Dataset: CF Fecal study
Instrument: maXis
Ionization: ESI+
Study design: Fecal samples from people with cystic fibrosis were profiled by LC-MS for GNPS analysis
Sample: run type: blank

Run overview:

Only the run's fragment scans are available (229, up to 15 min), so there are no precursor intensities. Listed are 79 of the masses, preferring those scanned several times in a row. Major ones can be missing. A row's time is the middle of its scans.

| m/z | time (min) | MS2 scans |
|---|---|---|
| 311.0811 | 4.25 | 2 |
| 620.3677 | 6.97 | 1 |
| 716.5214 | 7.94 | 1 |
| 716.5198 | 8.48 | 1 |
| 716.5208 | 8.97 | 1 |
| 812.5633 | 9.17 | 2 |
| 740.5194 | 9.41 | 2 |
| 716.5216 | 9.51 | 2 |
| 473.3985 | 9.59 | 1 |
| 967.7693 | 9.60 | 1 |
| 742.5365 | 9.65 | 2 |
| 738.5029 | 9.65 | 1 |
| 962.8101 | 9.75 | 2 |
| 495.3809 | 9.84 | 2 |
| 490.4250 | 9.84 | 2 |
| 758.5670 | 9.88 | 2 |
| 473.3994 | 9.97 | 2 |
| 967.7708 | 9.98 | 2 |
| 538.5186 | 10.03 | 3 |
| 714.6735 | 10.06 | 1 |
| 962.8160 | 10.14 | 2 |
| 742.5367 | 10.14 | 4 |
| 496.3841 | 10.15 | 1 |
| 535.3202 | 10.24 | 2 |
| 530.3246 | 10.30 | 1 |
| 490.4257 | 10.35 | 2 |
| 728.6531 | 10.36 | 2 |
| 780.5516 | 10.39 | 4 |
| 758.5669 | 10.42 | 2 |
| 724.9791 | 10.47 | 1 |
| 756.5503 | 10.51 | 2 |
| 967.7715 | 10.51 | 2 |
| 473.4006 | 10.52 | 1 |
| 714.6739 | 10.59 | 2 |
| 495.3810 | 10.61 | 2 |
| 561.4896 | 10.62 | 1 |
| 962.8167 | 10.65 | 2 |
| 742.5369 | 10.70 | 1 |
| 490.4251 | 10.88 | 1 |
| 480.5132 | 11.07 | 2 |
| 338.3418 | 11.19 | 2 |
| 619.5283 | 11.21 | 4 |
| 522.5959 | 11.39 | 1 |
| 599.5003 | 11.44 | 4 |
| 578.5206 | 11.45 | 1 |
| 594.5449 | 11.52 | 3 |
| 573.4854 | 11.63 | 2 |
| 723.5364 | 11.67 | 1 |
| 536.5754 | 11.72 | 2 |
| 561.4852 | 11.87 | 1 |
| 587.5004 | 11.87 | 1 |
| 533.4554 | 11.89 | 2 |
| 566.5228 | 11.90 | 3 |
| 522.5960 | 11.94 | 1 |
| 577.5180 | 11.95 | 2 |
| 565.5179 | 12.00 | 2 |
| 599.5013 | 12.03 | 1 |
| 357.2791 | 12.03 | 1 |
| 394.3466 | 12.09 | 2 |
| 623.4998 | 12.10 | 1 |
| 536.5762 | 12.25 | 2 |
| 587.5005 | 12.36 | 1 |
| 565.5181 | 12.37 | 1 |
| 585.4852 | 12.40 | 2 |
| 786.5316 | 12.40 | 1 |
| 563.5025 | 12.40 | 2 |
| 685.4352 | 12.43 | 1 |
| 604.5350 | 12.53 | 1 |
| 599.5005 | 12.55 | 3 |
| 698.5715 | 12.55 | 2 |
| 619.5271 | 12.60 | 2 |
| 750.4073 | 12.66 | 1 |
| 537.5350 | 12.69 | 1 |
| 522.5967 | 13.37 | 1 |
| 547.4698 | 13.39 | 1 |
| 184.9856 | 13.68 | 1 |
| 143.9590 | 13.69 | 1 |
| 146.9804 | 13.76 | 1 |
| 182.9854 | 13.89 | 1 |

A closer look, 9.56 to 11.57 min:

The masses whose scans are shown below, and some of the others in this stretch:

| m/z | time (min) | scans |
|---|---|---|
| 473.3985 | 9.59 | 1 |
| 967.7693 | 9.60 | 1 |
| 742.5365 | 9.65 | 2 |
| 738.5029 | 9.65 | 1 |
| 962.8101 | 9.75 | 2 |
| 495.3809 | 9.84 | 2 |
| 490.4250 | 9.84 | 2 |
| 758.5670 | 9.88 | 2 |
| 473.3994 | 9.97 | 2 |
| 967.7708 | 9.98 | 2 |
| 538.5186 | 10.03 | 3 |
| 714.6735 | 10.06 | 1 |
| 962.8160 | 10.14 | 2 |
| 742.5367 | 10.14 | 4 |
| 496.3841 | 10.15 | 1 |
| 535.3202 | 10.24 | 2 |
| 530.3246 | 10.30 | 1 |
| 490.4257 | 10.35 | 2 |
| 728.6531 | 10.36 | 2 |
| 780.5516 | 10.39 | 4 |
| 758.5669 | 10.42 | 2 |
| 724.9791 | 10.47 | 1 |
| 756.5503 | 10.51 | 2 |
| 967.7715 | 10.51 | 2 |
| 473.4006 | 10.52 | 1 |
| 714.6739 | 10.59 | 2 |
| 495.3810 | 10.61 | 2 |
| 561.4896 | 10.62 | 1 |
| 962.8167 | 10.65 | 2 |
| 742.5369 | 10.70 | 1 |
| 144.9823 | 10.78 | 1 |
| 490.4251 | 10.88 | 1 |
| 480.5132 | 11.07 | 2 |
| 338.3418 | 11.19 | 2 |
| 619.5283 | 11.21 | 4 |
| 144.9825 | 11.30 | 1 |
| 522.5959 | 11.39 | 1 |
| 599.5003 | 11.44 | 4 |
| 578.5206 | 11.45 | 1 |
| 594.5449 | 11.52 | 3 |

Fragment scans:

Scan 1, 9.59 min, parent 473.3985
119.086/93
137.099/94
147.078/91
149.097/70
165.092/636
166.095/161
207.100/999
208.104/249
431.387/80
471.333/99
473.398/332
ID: Likely alpha-TOCHOPHERYL ACETATE, CC(=O)Oc1c(C)c(C)c2c(c1C)CCC(C)(CCCC(C)CCCC(C)CCCC(C)C)O2 or a close isomer (C31H52O3, [M+H]+). This scan alone may not settle the call. (p = 0.78).
Peak formulas, by exact mass:
473.398 C31H53O3+ (precursor)
431.387 C29H51O2+ loss of C2H2O
207.100 C12H15O3+
165.092 C10H13O2+
Chance of each structure for C31H52O3 [M+H]+:
alpha-TOCHOPHERYL ACETATE, CC(=O)Oc1c(C)c(C)c2c(c1C)CCC(C)(CCCC(C)CCCC(C)CCCC(C)C)O2 0.42
CC(=O)Oc1c(C)c(C)c2c(c1C)CCC(C)(CCCCC(C)CCCC(C)CCC(C)C)O2 0.13
CCC(CCCC(C)CCCC(C)C)CCC1(C)CCc2c(C)c(OC(C)=O)c(C)c(C)c2O1 0.04
other 0.41

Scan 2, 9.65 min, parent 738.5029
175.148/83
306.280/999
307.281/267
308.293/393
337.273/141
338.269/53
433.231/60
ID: C41H73NO8P+; most likely C41H72NO8P as [M+H]+. No structure assigned. (p = 0.76). Class: Glycerophospholipids.
Peak formulas, by exact mass:
338.269 C20H36NO3+
337.273 C21H37O3+
308.293 C20H38NO+
306.280 C20H36NO+
175.148 C13H19+

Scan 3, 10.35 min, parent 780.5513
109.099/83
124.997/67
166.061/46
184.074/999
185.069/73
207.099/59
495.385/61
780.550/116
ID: Composition C42H80NNaO8P+; not identified further. Another ion of the same compound would help confirm this. (p = 0.93).
Peak formulas, by exact mass:
780.550 C42H80NNaO8P+ (precursor)
207.099 C10H16NaO3+

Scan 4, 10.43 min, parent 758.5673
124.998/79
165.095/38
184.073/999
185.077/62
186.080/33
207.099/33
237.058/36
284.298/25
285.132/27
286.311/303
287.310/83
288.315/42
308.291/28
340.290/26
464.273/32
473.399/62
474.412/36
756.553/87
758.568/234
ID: [M+H]+ of PC 34:2, C42H80NO8P (rule-based lipid annotation).
Peak formulas, by exact mass:
758.568 C42H81NO8P+ (precursor)
473.399 C31H53O3+
286.311 C18H40NO+
184.073 C5H15NO4P+

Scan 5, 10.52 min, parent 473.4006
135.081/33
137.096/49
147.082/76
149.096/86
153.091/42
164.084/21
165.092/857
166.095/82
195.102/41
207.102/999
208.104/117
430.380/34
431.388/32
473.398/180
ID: [M+H]+ of C31H52O3; a weak lead is alpha-TOCHOPHERYL ACETATE, CC(=O)Oc1c(C)c(C)c2c(c1C)CCC(C)(CCCC(C)CCCC(C)CCCC(C)C)O2 or something close to it. (p = 0.68). Class: Prenol lipids.
Peak formulas, by exact mass:
473.398 C31H53O3+ (precursor)
207.102 C12H15O3+
195.102 C11H15O3+
153.091 C9H13O2+
149.096 C10H13O+
137.096 C9H13O+

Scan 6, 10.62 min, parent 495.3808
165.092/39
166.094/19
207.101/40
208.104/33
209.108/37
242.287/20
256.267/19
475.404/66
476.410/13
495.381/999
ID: Comes out with scan 5, and the two masses fit one molecule, C31H52O3, as [M+H]+ there and [M+Na]+ here. That would make the ion C31H52NaO3+.

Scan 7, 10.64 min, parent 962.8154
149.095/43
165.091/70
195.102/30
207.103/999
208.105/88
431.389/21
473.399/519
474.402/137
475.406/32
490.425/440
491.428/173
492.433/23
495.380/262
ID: [2M+NH4]+ of C31H52O3; a weak lead is alpha-TOCHOPHERYL ACETATE, CC(=O)Oc1c(C)c(C)c2c(c1C)CCC(C)(CCCC(C)CCCC(C)CCCC(C)C)O2 or something close to it. Another ion of the same compound would help confirm this. (p = 0.70).
Peak formulas, by exact mass:
495.380 C33H51O3+
490.425 C31H56NO3+
473.399 C31H53O3+
207.103 C12H15O3+
165.091 C10H13O2+
149.095 C10H13O+

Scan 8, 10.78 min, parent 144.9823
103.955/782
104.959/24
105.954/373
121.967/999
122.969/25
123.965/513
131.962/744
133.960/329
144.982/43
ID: Reads as inorganic or metal-containing ion. (p = 0.80)

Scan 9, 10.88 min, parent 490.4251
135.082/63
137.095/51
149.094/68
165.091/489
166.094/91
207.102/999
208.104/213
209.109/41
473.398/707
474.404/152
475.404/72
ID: Likely alpha-TOCHOPHERYL ACETATE, CC(=O)Oc1c(C)c(C)c2c(c1C)CCC(C)(CCCC(C)CCCC(C)CCCC(C)C)O2 or a close isomer (C31H52O3, [M+NH4]+). (p = 0.79). Class: Prenol lipids.
Peak formulas, by exact mass:
474.404 C31H54O3+•
473.398 C31H53O3+ loss of NH3
207.102 C12H15O3+
165.091 C10H13O2+

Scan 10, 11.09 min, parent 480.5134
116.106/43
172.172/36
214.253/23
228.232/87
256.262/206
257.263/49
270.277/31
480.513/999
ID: C32H66NO+; most likely C32H65NO as [M+H]+. No structure assigned. (p = 0.94).
Peak formulas, by exact mass:
480.513 C32H66NO+ (precursor)
256.262 C16H34NO+
228.232 C14H30NO+
214.253 C14H32N+
116.106 C6H14NO+
Chance of each structure for C32H65NO [M+H]+:
N-octadecyltetradecanamide, CCCCCCCCCCCCCCCCCCNC(=O)CCCCCCCCCCCCC 0.46
N-hexadecylhexadecanamide, CCCCCCCCCCCCCCCCNC(=O)CCCCCCCCCCCCCCC 0.17
other 0.37

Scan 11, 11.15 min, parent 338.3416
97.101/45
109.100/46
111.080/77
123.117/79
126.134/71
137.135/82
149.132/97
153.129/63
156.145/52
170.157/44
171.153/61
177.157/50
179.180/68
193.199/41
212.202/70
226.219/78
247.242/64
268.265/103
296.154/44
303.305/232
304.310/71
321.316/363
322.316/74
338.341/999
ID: Likely the lipid FA 22:1 amide (C22H43NO, [M+H]+). (p = 0.77).
Peak formulas, by exact mass:
338.341 C22H44NO+ (precursor)
321.316 C22H41O+ loss of NH3
303.305 C22H39+ loss of H2O + NH3
268.265 C17H34NO+ loss of C5H10
212.202 C13H26NO+ loss of C9H18
179.180 C13H23+ loss of C9H21NO
149.132 C11H17+
123.117 C9H15+
111.080 C7H11O+
109.100 C8H13+
97.101 C7H13+

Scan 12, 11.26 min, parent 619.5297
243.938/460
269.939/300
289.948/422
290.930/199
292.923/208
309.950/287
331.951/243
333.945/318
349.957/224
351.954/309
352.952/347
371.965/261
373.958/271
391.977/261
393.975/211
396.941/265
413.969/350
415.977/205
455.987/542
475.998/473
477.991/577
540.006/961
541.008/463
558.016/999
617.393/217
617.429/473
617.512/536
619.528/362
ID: Reads as inorganic or metal-containing ion. (p = 0.65)

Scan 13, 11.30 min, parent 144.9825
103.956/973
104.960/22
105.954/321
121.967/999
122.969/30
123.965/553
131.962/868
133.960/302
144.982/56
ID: Reads as inorganic or metal-containing ion. (p = 0.80)

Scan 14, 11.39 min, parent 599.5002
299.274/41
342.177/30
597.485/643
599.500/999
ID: Composition C37H68NaO4+; not identified further. This scan alone may not settle the call.

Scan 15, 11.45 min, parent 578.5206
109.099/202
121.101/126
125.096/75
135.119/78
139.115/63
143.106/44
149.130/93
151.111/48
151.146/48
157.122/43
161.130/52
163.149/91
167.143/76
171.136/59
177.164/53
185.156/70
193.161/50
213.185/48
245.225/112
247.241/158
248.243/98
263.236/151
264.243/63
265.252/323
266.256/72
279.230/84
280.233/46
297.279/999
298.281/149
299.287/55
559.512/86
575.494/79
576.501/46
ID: Ion formula probably C37H69O4+. What was isolated is the M+1 isotope of that ion. (p = 0.64)

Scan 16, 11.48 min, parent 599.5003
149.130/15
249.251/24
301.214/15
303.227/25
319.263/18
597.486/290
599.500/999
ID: Composition C37H68NaO4+; not identified further. This scan alone may not settle the call.

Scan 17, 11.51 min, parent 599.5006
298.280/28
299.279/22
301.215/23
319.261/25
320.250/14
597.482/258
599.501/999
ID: C37H68NaO4+; most likely C37H68O4 as [M+Na]+. No structure assigned.

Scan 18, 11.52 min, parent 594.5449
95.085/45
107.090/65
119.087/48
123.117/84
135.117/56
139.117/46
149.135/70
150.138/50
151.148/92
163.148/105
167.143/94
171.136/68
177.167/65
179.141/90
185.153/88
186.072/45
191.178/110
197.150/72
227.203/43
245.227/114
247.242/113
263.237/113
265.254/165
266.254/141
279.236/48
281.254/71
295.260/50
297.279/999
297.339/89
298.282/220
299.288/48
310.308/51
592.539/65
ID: Comes out with scan 17, and the two masses fit one molecule, C37H68O4, as [M+Na]+ there and [M+NH4]+ here. The ion is then C37H72NO4+.
Peak formulas, by exact mass:
310.308 C20H40NO+
297.279 C19H37O2+
265.254 C18H33O+
263.237 C18H31O+
247.242 C18H31+
245.227 C18H29+
191.178 C14H23+
185.153 C11H21O2+
167.143 C11H19O+
163.148 C12H19+
151.148 C11H19+
135.117 C10H15+
123.117 C9H15+
95.085 C7H11+
Chance of each structure for C37H68O4 [M+NH4]+:
methyl (Z,12R)-12-[(Z)-octadec-9-enoyl]oxyoctadec-9-enoate, CCCCCCCCC=CCCCCCCCC(=O)OC(CC=CCCCCCCCC(=O)OC)CCCCCC 0.25
9-[(9Z,12Z)-octadeca-9,12-dienoyl]oxynonadecanoic acid, CCCCCC=CCC=CCCCCCCCC(=O)OC(CCCCCCCCCC)CCCCCCCC(=O)O 0.08
other 0.67

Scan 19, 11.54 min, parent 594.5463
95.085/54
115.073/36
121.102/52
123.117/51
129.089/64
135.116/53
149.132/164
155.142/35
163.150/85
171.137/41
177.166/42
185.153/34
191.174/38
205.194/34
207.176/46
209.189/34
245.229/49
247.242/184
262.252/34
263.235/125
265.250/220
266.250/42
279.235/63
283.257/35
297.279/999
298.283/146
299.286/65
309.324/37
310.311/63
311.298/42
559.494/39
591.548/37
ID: Elutes with scan 17, and the two masses fit one molecule, C37H68O4, as [M+Na]+ there and [M+NH4]+ here. That would make the ion C37H72NO4+.
Peak formulas, by exact mass:
310.311 C20H40NO+
297.279 C19H37O2+
263.235 C18H31O+
247.242 C18H31+
171.137 C10H19O2+
149.132 C11H17+
135.116 C10H15+
123.117 C9H15+
95.085 C7H11+

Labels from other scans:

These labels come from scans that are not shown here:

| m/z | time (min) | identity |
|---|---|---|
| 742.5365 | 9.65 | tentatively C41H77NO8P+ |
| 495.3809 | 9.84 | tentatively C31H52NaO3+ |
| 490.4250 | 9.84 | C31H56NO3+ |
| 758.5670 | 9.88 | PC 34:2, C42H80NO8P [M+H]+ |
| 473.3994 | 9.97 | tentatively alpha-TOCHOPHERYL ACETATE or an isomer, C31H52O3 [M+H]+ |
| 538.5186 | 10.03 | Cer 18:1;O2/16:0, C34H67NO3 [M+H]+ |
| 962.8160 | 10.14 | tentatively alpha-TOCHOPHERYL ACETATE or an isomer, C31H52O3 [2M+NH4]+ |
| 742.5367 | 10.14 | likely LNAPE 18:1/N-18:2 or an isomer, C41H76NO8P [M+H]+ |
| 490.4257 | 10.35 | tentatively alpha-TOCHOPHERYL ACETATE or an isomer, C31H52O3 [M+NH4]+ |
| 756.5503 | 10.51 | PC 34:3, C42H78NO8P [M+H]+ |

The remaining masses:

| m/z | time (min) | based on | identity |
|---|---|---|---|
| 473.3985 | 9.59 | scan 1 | likely alpha-TOCHOPHERYL ACETATE or an isomer, C31H52O3 [M+H]+ |
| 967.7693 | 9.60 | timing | probably [2M+Na]+ of the molecule that gives 473.3985 (likely alpha-TOCHOPHERYL ACETATE or an isomer) |
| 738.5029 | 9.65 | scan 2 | probably C41H72NO8P [M+H]+ |
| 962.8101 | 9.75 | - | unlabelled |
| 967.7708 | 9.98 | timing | probably [2M+Na]+ of the molecule that gives 473.3994 (tentatively alpha-TOCHOPHERYL ACETATE or an isomer) |
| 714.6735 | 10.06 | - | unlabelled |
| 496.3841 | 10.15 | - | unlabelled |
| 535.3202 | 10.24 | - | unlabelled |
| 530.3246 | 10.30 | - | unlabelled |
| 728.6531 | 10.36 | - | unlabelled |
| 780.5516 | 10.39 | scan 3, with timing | probably [M+Na]+ of the molecule that gives 758.5669 (PC 34:2) |
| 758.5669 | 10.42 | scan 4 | PC 34:2, C42H80NO8P [M+H]+ |
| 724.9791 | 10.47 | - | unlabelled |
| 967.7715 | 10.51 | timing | probably [2M+Na]+ of the molecule that gives 473.4006 (tentatively alpha-TOCHOPHERYL ACETATE or an isomer) |
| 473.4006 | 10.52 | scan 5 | tentatively alpha-TOCHOPHERYL ACETATE or an isomer, C31H52O3 [M+H]+ |
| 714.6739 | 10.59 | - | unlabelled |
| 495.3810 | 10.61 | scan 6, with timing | probably [M+Na]+ of the molecule that gives 473.4006 (tentatively alpha-TOCHOPHERYL ACETATE or an isomer) |
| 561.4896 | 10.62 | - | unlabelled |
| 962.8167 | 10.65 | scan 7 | tentatively alpha-TOCHOPHERYL ACETATE or an isomer, C31H52O3 [2M+NH4]+ |
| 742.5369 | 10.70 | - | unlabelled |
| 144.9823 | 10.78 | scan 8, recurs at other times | probably an inorganic or metal-containing ion (perhaps background, or a peak's tail) |
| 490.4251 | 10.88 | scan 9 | likely alpha-TOCHOPHERYL ACETATE or an isomer, C31H52O3 [M+NH4]+ |
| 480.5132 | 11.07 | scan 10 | probably C32H65NO [M+H]+ |
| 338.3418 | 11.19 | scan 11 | likely FA 22:1 amide, C22H43NO [M+H]+, usually a lab contaminant |
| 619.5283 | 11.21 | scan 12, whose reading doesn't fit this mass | unlabelled |
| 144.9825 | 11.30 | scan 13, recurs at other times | probably an inorganic or metal-containing ion (perhaps background, or a peak's tail) |
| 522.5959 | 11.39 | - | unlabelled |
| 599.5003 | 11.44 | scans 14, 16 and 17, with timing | probably [M+Na]+ of the molecule that gives 594.5449 (C37H68O4) |
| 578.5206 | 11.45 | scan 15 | perhaps an isotope peak of C37H69O4+ |
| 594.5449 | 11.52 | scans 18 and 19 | probably C37H68O4 [M+NH4]+ |

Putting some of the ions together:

- At 9.59 min, 2 masses probably come from one molecule, likely alpha-TOCHOPHERYL ACETATE or an isomer (C31H52O3): 473.3985 [M+H]+ and 967.7693 [2M+Na]+.
- At 9.97 min, 2 masses probably come from one molecule, tentatively alpha-TOCHOPHERYL ACETATE or an isomer (C31H52O3): 473.3994 [M+H]+ and 967.7708 [2M+Na]+.
- At 10.42 min, 2 masses probably come from one molecule, PC 34:2 (C42H80NO8P): 758.5669 [M+H]+ and 780.5516 [M+Na]+.
- At 10.52 min, 3 masses probably come from one molecule, tentatively alpha-TOCHOPHERYL ACETATE or an isomer (C31H52O3): 473.4006 [M+H]+, 495.3810 [M+Na]+ and 967.7715 [2M+Na]+.
- At 11.52 min, 2 masses probably come from one molecule, C37H68O4: 594.5449 [M+NH4]+ and 599.5003 [M+Na]+.